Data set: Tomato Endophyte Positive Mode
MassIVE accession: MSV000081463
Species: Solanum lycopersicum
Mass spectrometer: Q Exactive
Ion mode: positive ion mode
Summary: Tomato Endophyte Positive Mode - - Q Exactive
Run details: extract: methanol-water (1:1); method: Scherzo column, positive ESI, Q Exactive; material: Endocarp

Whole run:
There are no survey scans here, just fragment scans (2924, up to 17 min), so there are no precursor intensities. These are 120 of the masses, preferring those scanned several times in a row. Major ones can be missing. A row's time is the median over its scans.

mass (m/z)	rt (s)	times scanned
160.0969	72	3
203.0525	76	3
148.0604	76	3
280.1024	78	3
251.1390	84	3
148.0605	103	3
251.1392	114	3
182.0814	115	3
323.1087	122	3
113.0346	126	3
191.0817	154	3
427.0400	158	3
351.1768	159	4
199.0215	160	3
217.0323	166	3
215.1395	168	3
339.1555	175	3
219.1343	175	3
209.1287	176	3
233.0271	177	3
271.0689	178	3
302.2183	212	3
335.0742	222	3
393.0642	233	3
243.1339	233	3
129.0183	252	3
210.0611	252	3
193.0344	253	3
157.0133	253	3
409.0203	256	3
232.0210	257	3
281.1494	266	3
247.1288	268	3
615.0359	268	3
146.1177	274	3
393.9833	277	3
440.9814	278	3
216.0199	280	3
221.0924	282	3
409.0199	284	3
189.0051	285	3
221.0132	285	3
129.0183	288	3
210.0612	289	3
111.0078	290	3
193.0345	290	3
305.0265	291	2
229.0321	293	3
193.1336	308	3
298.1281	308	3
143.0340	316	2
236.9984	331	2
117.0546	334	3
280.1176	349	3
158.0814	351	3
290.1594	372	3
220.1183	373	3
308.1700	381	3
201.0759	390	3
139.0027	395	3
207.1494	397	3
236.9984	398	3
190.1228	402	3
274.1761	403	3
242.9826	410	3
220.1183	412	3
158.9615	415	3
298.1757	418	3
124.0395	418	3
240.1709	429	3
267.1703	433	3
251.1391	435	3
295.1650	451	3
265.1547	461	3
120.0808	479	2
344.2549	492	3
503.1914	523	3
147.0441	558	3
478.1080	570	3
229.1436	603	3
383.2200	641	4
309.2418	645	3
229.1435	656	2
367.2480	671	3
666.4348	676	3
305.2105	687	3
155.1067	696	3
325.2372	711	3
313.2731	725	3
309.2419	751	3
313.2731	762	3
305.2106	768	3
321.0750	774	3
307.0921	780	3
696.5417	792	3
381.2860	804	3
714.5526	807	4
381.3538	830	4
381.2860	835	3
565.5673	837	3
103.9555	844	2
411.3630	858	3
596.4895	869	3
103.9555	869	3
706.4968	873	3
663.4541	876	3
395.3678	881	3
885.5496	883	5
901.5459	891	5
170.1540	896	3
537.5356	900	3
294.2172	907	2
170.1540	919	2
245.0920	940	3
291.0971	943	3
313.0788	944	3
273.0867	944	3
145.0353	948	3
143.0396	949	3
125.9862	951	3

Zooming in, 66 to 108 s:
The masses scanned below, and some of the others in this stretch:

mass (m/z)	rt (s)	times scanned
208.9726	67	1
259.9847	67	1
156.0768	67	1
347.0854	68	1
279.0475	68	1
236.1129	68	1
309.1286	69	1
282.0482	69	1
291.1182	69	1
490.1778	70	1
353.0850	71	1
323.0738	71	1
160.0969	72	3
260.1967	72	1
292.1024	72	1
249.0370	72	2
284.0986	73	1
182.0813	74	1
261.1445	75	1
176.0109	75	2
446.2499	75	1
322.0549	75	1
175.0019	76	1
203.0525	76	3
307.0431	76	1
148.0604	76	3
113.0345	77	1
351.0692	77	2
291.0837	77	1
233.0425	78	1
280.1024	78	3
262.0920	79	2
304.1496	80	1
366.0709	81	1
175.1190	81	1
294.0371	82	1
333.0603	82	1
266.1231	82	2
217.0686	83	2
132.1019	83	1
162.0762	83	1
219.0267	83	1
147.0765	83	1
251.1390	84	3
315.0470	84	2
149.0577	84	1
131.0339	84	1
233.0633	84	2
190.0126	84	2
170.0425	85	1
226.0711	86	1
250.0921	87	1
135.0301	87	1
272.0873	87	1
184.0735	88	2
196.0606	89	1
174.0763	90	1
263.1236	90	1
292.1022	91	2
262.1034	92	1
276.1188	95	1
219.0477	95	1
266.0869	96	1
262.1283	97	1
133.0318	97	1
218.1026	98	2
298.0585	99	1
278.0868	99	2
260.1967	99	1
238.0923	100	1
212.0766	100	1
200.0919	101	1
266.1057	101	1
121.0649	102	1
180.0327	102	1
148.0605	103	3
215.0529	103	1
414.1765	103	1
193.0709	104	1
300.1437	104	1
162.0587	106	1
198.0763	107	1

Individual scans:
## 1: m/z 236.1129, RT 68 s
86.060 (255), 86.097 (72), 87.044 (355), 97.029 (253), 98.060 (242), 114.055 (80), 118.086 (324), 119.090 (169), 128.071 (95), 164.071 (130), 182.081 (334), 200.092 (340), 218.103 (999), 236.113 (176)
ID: Ion C9H18NO6+, likely [M+H]+ of C9H17NO6; structure open.
Assigned peaks: 236.113 precursor; 218.103 C9H16NO5+ loss of H2O; 200.092 C9H14NO4+ loss of 2 H2O; 182.081 C9H12NO3+ loss of 3 H2O; 164.071 C9H10NO2+; 128.071 C6H10NO2+; 118.086 C5H12NO2+; 114.055 C5H8NO2+; 98.060 C5H8NO+; 97.029 C5H5O2+; 87.044 C4H7O2+; 86.097 C5H12N+; 86.060 C4H8NO+

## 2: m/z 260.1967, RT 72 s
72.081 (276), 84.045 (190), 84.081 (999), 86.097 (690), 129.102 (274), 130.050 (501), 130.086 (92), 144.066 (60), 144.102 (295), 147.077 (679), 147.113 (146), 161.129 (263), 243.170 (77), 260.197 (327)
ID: Ion C12H26N3O3+, likely [M+H]+ of C12H25N3O3; structure open.
Assigned peaks: 260.197 precursor; 243.170 C12H23N2O3+ loss of NH3; 161.129 C7H17N2O2+ loss of C5H9NO; 147.113 C6H15N2O2+; 147.077 C5H11N2O3+; 144.102 C7H14NO2+; 144.066 C6H10NO3+; 130.086 C6H12NO2+; 130.050 C5H8NO3+; 129.102 C6H13N2O+; 86.097 C5H12N+; 84.081 C5H10N+; 84.045 C4H6NO+; 72.081 C4H10N+

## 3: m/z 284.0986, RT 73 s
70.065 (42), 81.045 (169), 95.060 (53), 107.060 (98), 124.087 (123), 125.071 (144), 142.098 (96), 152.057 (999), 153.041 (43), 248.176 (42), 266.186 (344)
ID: Tentatively Guanosine, Nc1nc2c(ncn2C2OC(CO)C(O)C2O)c(=O)[nH]1 or a related isomer (C10H13N5O5, [M+H]+).
Assigned peaks: 153.041 C5H5N4O2+; 152.057 C5H6N5O+; 142.098 C6H12N3O+; 125.071 C6H9N2O+; 124.087 C6H10N3+; 107.060 C6H7N2+; 95.060 C5H7N2+; 81.045 C4H5N2+; 70.065 C4H8N+
Candidates for C10H13N5O5 [M+H]+, with the chance of each: 0.21 Guanosine, Nc1nc2c(ncn2C2OC(CO)C(O)C2O)c(=O)[nH]1; 0.03 Nc1nc2c(ncn2C2(O)COC(CO)C2O)c(=O)[nH]1; 0.76 other

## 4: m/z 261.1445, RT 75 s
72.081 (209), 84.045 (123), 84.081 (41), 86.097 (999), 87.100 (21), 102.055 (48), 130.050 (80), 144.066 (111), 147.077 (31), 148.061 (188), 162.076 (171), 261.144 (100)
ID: Ion C11H21N2O5+, likely [M+H]+ of C11H20N2O5; structure open.
Assigned peaks: 261.144 precursor; 162.076 C6H12NO4+ loss of C5H9NO; 148.061 C5H10NO4+; 144.066 C6H10NO3+; 130.050 C5H8NO3+; 102.055 C4H8NO2+; 86.097 C5H12N+; 84.081 C5H10N+; 84.045 C4H6NO+; 72.081 C4H10N+

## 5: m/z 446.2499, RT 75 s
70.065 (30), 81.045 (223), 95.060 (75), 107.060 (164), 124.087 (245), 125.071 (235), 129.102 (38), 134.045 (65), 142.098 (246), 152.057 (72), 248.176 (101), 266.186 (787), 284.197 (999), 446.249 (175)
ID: Ion C20H36N3O8+, likely [M+H]+ of C20H35N3O8; structure open.
Assigned peaks: 446.249 precursor; 284.197 C14H26N3O3+; 266.186 C14H24N3O2+; 248.176 C14H22N3O+; 142.098 C6H12N3O+; 134.045 C4H8NO4+; 125.071 C6H9N2O+; 124.087 C6H10N3+; 107.060 C6H7N2+; 95.060 C5H7N2+; 81.045 C4H5N2+

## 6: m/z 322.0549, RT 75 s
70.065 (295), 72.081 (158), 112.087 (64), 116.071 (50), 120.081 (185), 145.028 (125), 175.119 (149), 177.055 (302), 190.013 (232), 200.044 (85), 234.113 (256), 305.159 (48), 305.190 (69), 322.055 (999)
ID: Comes out with scan 3, and the two masses fit one molecule, C10H13N5O5, as [M+H]+ there and [M+K]+ here. Tentatively Guanosine, Nc1nc2c(ncn2C2OC(CO)C(O)C2O)c(=O)[nH]1 or a related isomer (C10H13N5O5, [M+K]+). Another ion of the same compound would help confirm this.
Assigned peaks: 322.055 precursor; 190.013 C5H5KN5O+; 120.081 C8H10N+; 116.071 C5H10NO2+; 112.087 C5H10N3+; 72.081 C4H10N+; 70.065 C4H8N+

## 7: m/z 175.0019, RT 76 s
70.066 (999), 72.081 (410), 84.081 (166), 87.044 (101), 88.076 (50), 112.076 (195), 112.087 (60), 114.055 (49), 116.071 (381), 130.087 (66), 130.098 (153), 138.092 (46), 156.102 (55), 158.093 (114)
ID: Tentative composition C5H4KN4O+. Another ion of the same compound would help confirm this. Much of the strong signal is not assigned to this ion.

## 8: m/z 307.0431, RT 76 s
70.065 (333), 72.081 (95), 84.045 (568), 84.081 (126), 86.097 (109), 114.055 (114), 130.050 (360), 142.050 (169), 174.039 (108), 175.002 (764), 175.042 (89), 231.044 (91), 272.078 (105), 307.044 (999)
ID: Low-mass fragments fit 142.050 C6H8NO3+, 130.050 C5H8NO3+, 114.055 C5H8NO2+, 86.097 C5H12N+, 84.081 C5H10N+, 84.045 C4H6NO+, 72.081 C4H10N+, 70.065 C4H8N+. Often a marker: 84.081 (lysine or pipecolate immonium), 84.045 (glutamate or glutamine fragment), 70.065 (proline immonium); isomers are possible.

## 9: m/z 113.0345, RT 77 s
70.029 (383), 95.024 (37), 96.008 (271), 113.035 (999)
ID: [M+H]+ of C4H4N2O2, probably Uracil, O=c1cc[nH]c(=O)[nH]1. Likely class: Diazines.
Assigned peaks: 113.035 precursor; 96.008 C4H2NO2+ loss of NH3; 95.024 C4H3N2O+ loss of H2O; 70.029 C3H4NO+ loss of HNCO
Candidates for C4H4N2O2 [M+H]+, with the chance of each: 0.81 Uracil, O=c1cc[nH]c(=O)[nH]1; 0.19 other

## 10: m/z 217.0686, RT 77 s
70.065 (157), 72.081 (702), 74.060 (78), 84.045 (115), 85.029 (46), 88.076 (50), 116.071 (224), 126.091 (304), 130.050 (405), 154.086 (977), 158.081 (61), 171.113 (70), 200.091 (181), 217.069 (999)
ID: Low-mass fragments fit 84.045 C4H6NO+, 74.060 C3H8NO+, 70.065 C4H8N+. Often a marker: 70.065 (proline immonium); isomers are possible.

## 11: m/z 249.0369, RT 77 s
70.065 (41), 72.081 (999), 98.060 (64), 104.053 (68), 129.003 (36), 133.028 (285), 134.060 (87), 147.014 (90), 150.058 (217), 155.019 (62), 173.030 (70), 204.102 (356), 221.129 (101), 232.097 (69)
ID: Tentative composition C10H10NaO6+. Another ion of the same compound would help confirm this. Much of the strong signal is not assigned to this ion.

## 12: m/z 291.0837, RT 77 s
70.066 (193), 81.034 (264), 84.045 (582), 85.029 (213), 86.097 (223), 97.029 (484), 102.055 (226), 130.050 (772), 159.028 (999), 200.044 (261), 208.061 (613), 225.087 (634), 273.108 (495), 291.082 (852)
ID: Low-mass fragments fit 130.050 C5H8NO3+, 102.055 C4H8NO2+, 97.029 C5H5O2+, 86.097 C5H12N+, 85.029 C4H5O2+, 84.045 C4H6NO+, 81.034 C5H5O+, 70.066 C4H8N+. Often a marker: 86.097 (leucine or isoleucine immonium), 84.045 (glutamate or glutamine fragment), 70.066 (proline immonium); isomers are possible.

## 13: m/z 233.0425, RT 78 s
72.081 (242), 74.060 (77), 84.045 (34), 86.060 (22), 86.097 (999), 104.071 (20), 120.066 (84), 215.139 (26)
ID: Low-mass fragments fit 74.060 C3H8NO+, 72.081 C4H10N+.

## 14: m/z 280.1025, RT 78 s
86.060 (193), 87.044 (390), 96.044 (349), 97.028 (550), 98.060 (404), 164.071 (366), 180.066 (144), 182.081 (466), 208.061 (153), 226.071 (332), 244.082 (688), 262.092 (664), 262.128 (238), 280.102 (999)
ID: Ion C10H18NO8+, likely [M+H]+ of C10H17NO8; structure open.
Assigned peaks: 280.102 precursor; 262.092 C10H16NO7+ loss of H2O; 244.082 C10H14NO6+ loss of 2 H2O; 226.071 C10H12NO5+ loss of 3 H2O; 208.061 C10H10NO4+; 182.081 C9H12NO3+; 180.066 C9H10NO3+; 164.071 C9H10NO2+; 98.060 C5H8NO+; 97.028 C5H5O2+; 96.044 C5H6NO+; 87.044 C4H7O2+; 86.060 C4H8NO+
Candidates for C10H17NO8 [M+H]+, with the chance of each: 0.12 O=C(O)CCCNC(=O)C1OC(O)C(O)C(O)C1O (in silico); 0.88 other

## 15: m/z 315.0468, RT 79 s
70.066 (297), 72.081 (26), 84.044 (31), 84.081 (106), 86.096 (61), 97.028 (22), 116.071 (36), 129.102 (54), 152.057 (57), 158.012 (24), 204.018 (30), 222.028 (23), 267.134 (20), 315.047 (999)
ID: Candidate ion formulas, none certain: C12H15N2O4S2+ 0.66. Top candidate: [M+H]+ of C12H14N2O4S2. Under C12H15N2O4S2+: fragments: 116.071 C5H10NO2+, 97.028 C5H5O2+, 84.081 C5H10N+, 84.044 C4H6NO+, 72.081 C4H10N+, 70.066 C4H8N+.

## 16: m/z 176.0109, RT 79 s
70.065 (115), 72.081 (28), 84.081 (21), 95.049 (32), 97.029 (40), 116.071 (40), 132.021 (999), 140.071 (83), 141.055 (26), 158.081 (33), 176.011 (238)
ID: The ion is C7H7KNO2+. Another ion of the same compound would help confirm this.
Assigned peaks: 176.011 precursor; 132.021 C6H7KN+ loss of CO2

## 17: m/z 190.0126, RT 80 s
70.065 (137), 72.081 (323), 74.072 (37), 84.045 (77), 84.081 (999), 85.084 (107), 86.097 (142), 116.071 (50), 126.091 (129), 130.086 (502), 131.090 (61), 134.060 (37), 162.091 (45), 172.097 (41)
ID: Not annotated.

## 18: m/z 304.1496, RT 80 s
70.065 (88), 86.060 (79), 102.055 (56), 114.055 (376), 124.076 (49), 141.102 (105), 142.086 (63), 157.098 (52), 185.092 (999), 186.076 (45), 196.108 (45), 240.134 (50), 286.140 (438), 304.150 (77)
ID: [M+H]+ of C12H21N3O6, probably Nicotianamine, NC(CCNC(CCN1CCC1C(=O)O)C(=O)O)C(=O)O. Likely class: Carboxylic acids and derivatives.
Assigned peaks: 304.150 precursor; 286.140 C12H20N3O5+ loss of H2O; 240.134 C11H18N3O3+ loss of CH2O2 + H2O; 196.108 C9H14N3O2+; 186.076 C8H12NO4+ (piece *C(CCN1CCC1C(=O)O)C(=O)O); 185.092 C8H13N2O3+; 157.098 C7H13N2O2+; 142.086 C7H12NO2+; 141.102 C7H13N2O+; 124.076 C7H10NO+; 114.055 C5H8NO2+ (piece *CN1CCC1C(=O)O); 102.055 C4H8NO2+; 86.060 C4H8NO+; 70.065 C4H8N+
Candidates for C12H21N3O6 [M+H]+, with the chance of each: 0.75 Nicotianamine, NC(CCNC(CCN1CCC1C(=O)O)C(=O)O)C(=O)O; 0.25 other

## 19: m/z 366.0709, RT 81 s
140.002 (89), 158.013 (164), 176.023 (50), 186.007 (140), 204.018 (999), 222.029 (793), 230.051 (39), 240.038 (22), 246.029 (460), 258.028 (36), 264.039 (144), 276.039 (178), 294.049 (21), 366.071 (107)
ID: Reads as metal adduct ion.

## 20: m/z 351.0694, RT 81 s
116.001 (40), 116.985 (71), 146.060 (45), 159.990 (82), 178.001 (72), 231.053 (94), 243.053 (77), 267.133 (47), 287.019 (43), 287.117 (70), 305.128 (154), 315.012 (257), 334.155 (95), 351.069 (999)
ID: Reads as metal adduct ion.

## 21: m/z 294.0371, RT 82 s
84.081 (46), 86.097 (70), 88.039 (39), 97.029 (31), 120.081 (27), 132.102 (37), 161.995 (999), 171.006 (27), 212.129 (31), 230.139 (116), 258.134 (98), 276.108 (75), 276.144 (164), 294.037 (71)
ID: Neutral losses: C5H8O4 to 161.995. Low-mass fragments fit 86.097 C5H12N+. Candidate ion formulas, none certain: C9H13NO8P+ 0.21.

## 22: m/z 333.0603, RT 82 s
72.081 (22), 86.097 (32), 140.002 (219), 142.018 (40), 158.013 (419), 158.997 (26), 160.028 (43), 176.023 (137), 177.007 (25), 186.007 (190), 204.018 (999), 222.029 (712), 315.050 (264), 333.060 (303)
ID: Reads as metal adduct ion.

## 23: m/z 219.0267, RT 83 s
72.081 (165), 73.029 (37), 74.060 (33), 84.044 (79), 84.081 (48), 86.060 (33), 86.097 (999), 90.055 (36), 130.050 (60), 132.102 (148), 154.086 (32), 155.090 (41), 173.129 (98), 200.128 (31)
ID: Low-mass fragments fit 130.050 C5H8NO3+, 84.044 C4H6NO+.

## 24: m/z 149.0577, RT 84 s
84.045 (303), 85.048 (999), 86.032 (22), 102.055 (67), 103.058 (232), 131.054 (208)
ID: Tentative composition C7H10NaO2+. Another ion of the same compound would help confirm this. Much of the strong signal is not assigned to this ion.

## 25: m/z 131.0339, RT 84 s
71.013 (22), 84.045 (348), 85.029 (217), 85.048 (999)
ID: Ion C5H7O4+, likely [M+H]+ of C5H6O4; structure open. Much of the strong signal is not assigned to this ion.

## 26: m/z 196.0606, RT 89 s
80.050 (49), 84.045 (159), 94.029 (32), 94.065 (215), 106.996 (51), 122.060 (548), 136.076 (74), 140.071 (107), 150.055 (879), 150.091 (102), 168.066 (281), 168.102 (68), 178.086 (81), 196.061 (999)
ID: The ion is C9H10NO4+.
Assigned peaks: 196.061 precursor; 168.066 C8H10NO3+ loss of CO; 150.055 C8H8NO2+ loss of CH2O2; 140.071 C7H10NO2+ loss of C2O2; 122.060 C7H8NO+ loss of C2H2O3; 94.065 C6H8N+; 84.045 C4H6NO+; 80.050 C5H6N+

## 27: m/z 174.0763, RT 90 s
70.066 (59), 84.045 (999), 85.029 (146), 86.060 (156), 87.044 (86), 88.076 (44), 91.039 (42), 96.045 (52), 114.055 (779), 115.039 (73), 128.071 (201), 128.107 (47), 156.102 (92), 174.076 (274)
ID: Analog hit: N-acetyl-dl-glutamic acid | CC(=O)NC(CCC(=O)O)C(=O)O | [M+H]+ | delta -15.9949 | -O. So [M+H]+ of C7H11NO4. The link is tentative.
Assigned peaks: 174.076 precursor; 128.071 C6H10NO2+ loss of CH2O2; 114.055 C5H8NO2+ loss of C2H4O2; 86.060 C4H8NO+ loss of C3H4O3; 84.045 C4H6NO+ loss of C3H6O3; 70.066 C4H8N+

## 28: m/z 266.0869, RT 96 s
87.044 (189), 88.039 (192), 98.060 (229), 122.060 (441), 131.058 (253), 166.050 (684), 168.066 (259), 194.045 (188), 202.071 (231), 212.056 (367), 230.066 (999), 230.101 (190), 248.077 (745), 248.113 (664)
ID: Ion C9H16NO8+, likely [M+H]+ of C9H15NO8; structure open.
Assigned peaks: 248.077 C9H14NO7+ loss of H2O; 230.066 C9H12NO6+ loss of 2 H2O; 212.056 C9H10NO5+ loss of 3 H2O; 202.071 C8H12NO5+ loss of CH2O2 + H2O; 194.045 C9H8NO4+; 168.066 C8H10NO3+; 166.050 C8H8NO3+; 122.060 C7H8NO+; 98.060 C5H8NO+; 88.039 C3H6NO2+; 87.044 C4H7O2+
Candidates for C9H15NO8 [M+H]+, with the chance of each: 0.14 O=C(O)CC(NCC(=O)C(O)C(O)CO)C(=O)O (in silico); 0.03 O=C(O)CC(NCC1(O)OCC(O)C1O)C(=O)O (in silico); 0.83 other

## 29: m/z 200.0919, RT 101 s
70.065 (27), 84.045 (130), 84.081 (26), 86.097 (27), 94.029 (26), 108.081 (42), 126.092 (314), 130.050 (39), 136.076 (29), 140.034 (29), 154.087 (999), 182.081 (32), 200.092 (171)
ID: The ion is C9H14NO4+.
Assigned peaks: 200.092 precursor; 154.087 C8H12NO2+ loss of CH2O2; 126.092 C7H12NO+ loss of C2H2O3; 108.081 C7H10N+ loss of C2H4O4; 84.045 C4H6NO+

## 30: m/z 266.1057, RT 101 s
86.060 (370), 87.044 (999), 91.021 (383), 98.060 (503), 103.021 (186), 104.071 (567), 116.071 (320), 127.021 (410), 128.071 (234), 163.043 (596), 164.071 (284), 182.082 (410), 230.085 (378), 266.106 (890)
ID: Ion C10H20NO5S+, likely [M+H]+ of C10H19NO5S; structure open.
Assigned peaks: 266.106 precursor; 230.085 C10H16NO3S+ loss of 2 H2O; 182.082 C9H12NO3+; 164.071 C9H10NO2+; 163.043 C6H11O3S+; 128.071 C6H10NO2+; 127.021 C6H7OS+; 116.071 C5H10NO2+; 104.071 C4H10NO2+; 103.021 C4H7OS+; 98.060 C5H8NO+; 91.021 C3H7OS+; 87.044 C4H7O2+; 86.060 C4H8NO+

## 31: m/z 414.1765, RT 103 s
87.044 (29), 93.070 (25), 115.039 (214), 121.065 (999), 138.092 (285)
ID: The ion is C19H28NO9+.
Assigned peaks: 138.092 C8H12NO+; 121.065 C8H9O+; 115.039 C5H7O3+

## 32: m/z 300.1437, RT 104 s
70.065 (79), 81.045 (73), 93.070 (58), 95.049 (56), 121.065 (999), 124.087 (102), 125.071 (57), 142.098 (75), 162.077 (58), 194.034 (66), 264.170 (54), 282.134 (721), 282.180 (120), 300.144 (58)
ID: Ion C14H22NO6+, likely [M+H]+ of C14H21NO6; structure open.
Assigned peaks: 300.144 precursor; 282.134 C14H20NO5+ loss of H2O; 162.077 C6H12NO4+; 121.065 C8H9O+; 95.049 C6H7O+; 93.070 C7H9+; 70.065 C4H8N+

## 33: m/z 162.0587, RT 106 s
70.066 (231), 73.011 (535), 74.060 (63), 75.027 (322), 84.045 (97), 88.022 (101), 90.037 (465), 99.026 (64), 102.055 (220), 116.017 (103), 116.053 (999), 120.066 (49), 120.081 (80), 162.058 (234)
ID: The ion is C6H12NO2S+.
Assigned peaks: 162.058 precursor; 116.053 C5H10NS+ loss of CH2O2; 116.017 C4H6NOS+ loss of C2H6O; 102.055 C4H8NO2+ loss of C2H4S; 99.026 C5H7S+ loss of CH5NO2; 90.037 C3H8NS+ loss of C3H4O2; 88.022 C3H6NS+ loss of C3H6O2; 84.045 C4H6NO+ loss of C2H6OS; 75.027 C3H7S+ loss of C3H5NO2; 74.060 C3H8NO+ loss of C3H4OS; 73.011 C3H5S+ loss of C3H7NO2; 70.066 C4H8N+ loss of C2H4O2S
Candidates for C6H11NO2S [M+H]+, with the chance of each: 0.07 2-methyl-1,3-thiazinane-4-carboxylic acid, CC1NC(C(=O)O)CCS1; 0.06 2-(ethenylamino)-4-sulfanylbutanoic acid, C=CNC(CCS)C(=O)O; 0.05 O=C1SCCC1NCCO (in silico); 0.82 other

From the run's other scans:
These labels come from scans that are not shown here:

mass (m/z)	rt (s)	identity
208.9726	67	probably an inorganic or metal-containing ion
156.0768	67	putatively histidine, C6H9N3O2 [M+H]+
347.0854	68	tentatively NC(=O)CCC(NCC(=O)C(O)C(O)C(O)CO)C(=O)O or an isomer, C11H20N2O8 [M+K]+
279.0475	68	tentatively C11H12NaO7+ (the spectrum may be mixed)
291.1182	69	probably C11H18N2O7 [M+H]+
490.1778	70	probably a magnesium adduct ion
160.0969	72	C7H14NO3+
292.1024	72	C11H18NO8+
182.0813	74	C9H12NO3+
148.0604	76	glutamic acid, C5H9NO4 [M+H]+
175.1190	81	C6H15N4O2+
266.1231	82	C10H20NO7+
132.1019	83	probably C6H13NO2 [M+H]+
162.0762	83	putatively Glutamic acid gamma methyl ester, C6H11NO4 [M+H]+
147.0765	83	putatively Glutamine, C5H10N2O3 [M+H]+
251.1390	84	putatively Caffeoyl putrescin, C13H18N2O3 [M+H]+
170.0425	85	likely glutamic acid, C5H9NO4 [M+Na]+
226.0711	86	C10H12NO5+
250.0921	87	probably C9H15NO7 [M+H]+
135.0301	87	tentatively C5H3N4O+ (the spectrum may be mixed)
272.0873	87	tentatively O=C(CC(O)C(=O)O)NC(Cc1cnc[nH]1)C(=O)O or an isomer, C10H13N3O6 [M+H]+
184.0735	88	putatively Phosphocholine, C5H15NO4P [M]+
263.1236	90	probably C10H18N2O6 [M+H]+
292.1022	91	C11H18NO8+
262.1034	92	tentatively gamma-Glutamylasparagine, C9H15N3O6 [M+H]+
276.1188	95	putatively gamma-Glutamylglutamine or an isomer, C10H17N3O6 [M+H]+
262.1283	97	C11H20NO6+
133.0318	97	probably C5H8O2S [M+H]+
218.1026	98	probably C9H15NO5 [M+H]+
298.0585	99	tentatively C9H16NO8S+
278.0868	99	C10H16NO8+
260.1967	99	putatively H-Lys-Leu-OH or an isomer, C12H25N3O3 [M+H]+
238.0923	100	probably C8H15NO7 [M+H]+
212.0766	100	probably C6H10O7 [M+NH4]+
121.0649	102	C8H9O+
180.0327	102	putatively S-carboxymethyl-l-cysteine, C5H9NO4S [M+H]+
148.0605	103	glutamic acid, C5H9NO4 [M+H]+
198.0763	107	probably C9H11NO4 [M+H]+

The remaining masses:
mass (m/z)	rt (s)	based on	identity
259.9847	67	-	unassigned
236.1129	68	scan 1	probably C9H17NO6 [M+H]+
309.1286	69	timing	probably [M+H]+ of the molecule that gives 347.0854 (tentatively NC(=O)CCC(NCC(=O)C(O)C(O)C(O)CO)C(=O)O or an isomer)
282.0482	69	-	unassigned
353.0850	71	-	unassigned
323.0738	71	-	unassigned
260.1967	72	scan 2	probably C12H25N3O3 [M+H]+
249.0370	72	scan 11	tentatively C10H10NaO6+ (the spectrum may be mixed)
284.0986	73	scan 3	tentatively Guanosine or an isomer, C10H13N5O5 [M+H]+
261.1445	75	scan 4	probably C11H20N2O5 [M+H]+
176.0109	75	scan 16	probably C7H7KNO2+
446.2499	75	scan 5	probably C20H35N3O8 [M+H]+
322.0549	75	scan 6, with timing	probably [M+K]+ of the molecule that gives 284.0986 (tentatively Guanosine or an isomer)
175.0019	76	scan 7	tentatively C5H4KN4O+ (the spectrum may be mixed)
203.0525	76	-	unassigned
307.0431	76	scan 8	unassigned
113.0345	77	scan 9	likely Uracil, C4H4N2O2 [M+H]+
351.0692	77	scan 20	probably a metal adduct ion
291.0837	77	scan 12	unassigned
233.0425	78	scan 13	unassigned
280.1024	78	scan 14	probably C10H17NO8 [M+H]+
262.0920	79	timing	probably [M+H-H2O]+ of the molecule that gives 280.1024 (C10H17NO8)
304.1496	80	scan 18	likely Nicotianamine, C12H21N3O6 [M+H]+
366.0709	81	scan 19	probably a metal adduct ion
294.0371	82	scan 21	unassigned
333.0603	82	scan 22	probably a metal adduct ion
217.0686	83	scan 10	unassigned
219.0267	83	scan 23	unassigned
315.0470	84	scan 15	unassigned
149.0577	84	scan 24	tentatively C7H10NaO2+ (the spectrum may be mixed)
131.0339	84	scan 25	probably C5H6O4 [M+H]+ (the spectrum may be mixed)
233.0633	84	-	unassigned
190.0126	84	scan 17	unassigned
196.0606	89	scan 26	C9H10NO4+
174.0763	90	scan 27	probably C7H11NO4 [M+H]+
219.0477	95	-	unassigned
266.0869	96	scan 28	probably C9H15NO8 [M+H]+
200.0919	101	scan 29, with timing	probably [M+H-H2O]+ of the molecule that gives 218.1026 (C9H15NO5)
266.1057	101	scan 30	probably C10H19NO5S [M+H]+
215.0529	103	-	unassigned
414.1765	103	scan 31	C19H28NO9+
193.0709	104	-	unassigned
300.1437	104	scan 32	probably C14H21NO6 [M+H]+
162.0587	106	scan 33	C6H12NO2S+

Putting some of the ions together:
- At 68 s, 2 masses probably come from one molecule, tentatively NC(=O)CCC(NCC(=O)C(O)C(O)C(O)CO)C(=O)O or an isomer (C11H20N2O8): 347.0854 [M+K]+ and 309.1286 [M+H]+.
- At 73 s, 2 masses probably come from one molecule, tentatively Guanosine or an isomer (C10H13N5O5): 284.0986 [M+H]+ and 322.0549 [M+K]+.
- At 78 s, 2 masses probably come from one molecule, C10H17NO8: 280.1024 [M+H]+ and 262.0920 [M+H-H2O]+.
- At 98 s, 2 masses probably come from one molecule, C9H15NO5: 218.1026 [M+H]+ and 200.0919 [M+H-H2O]+.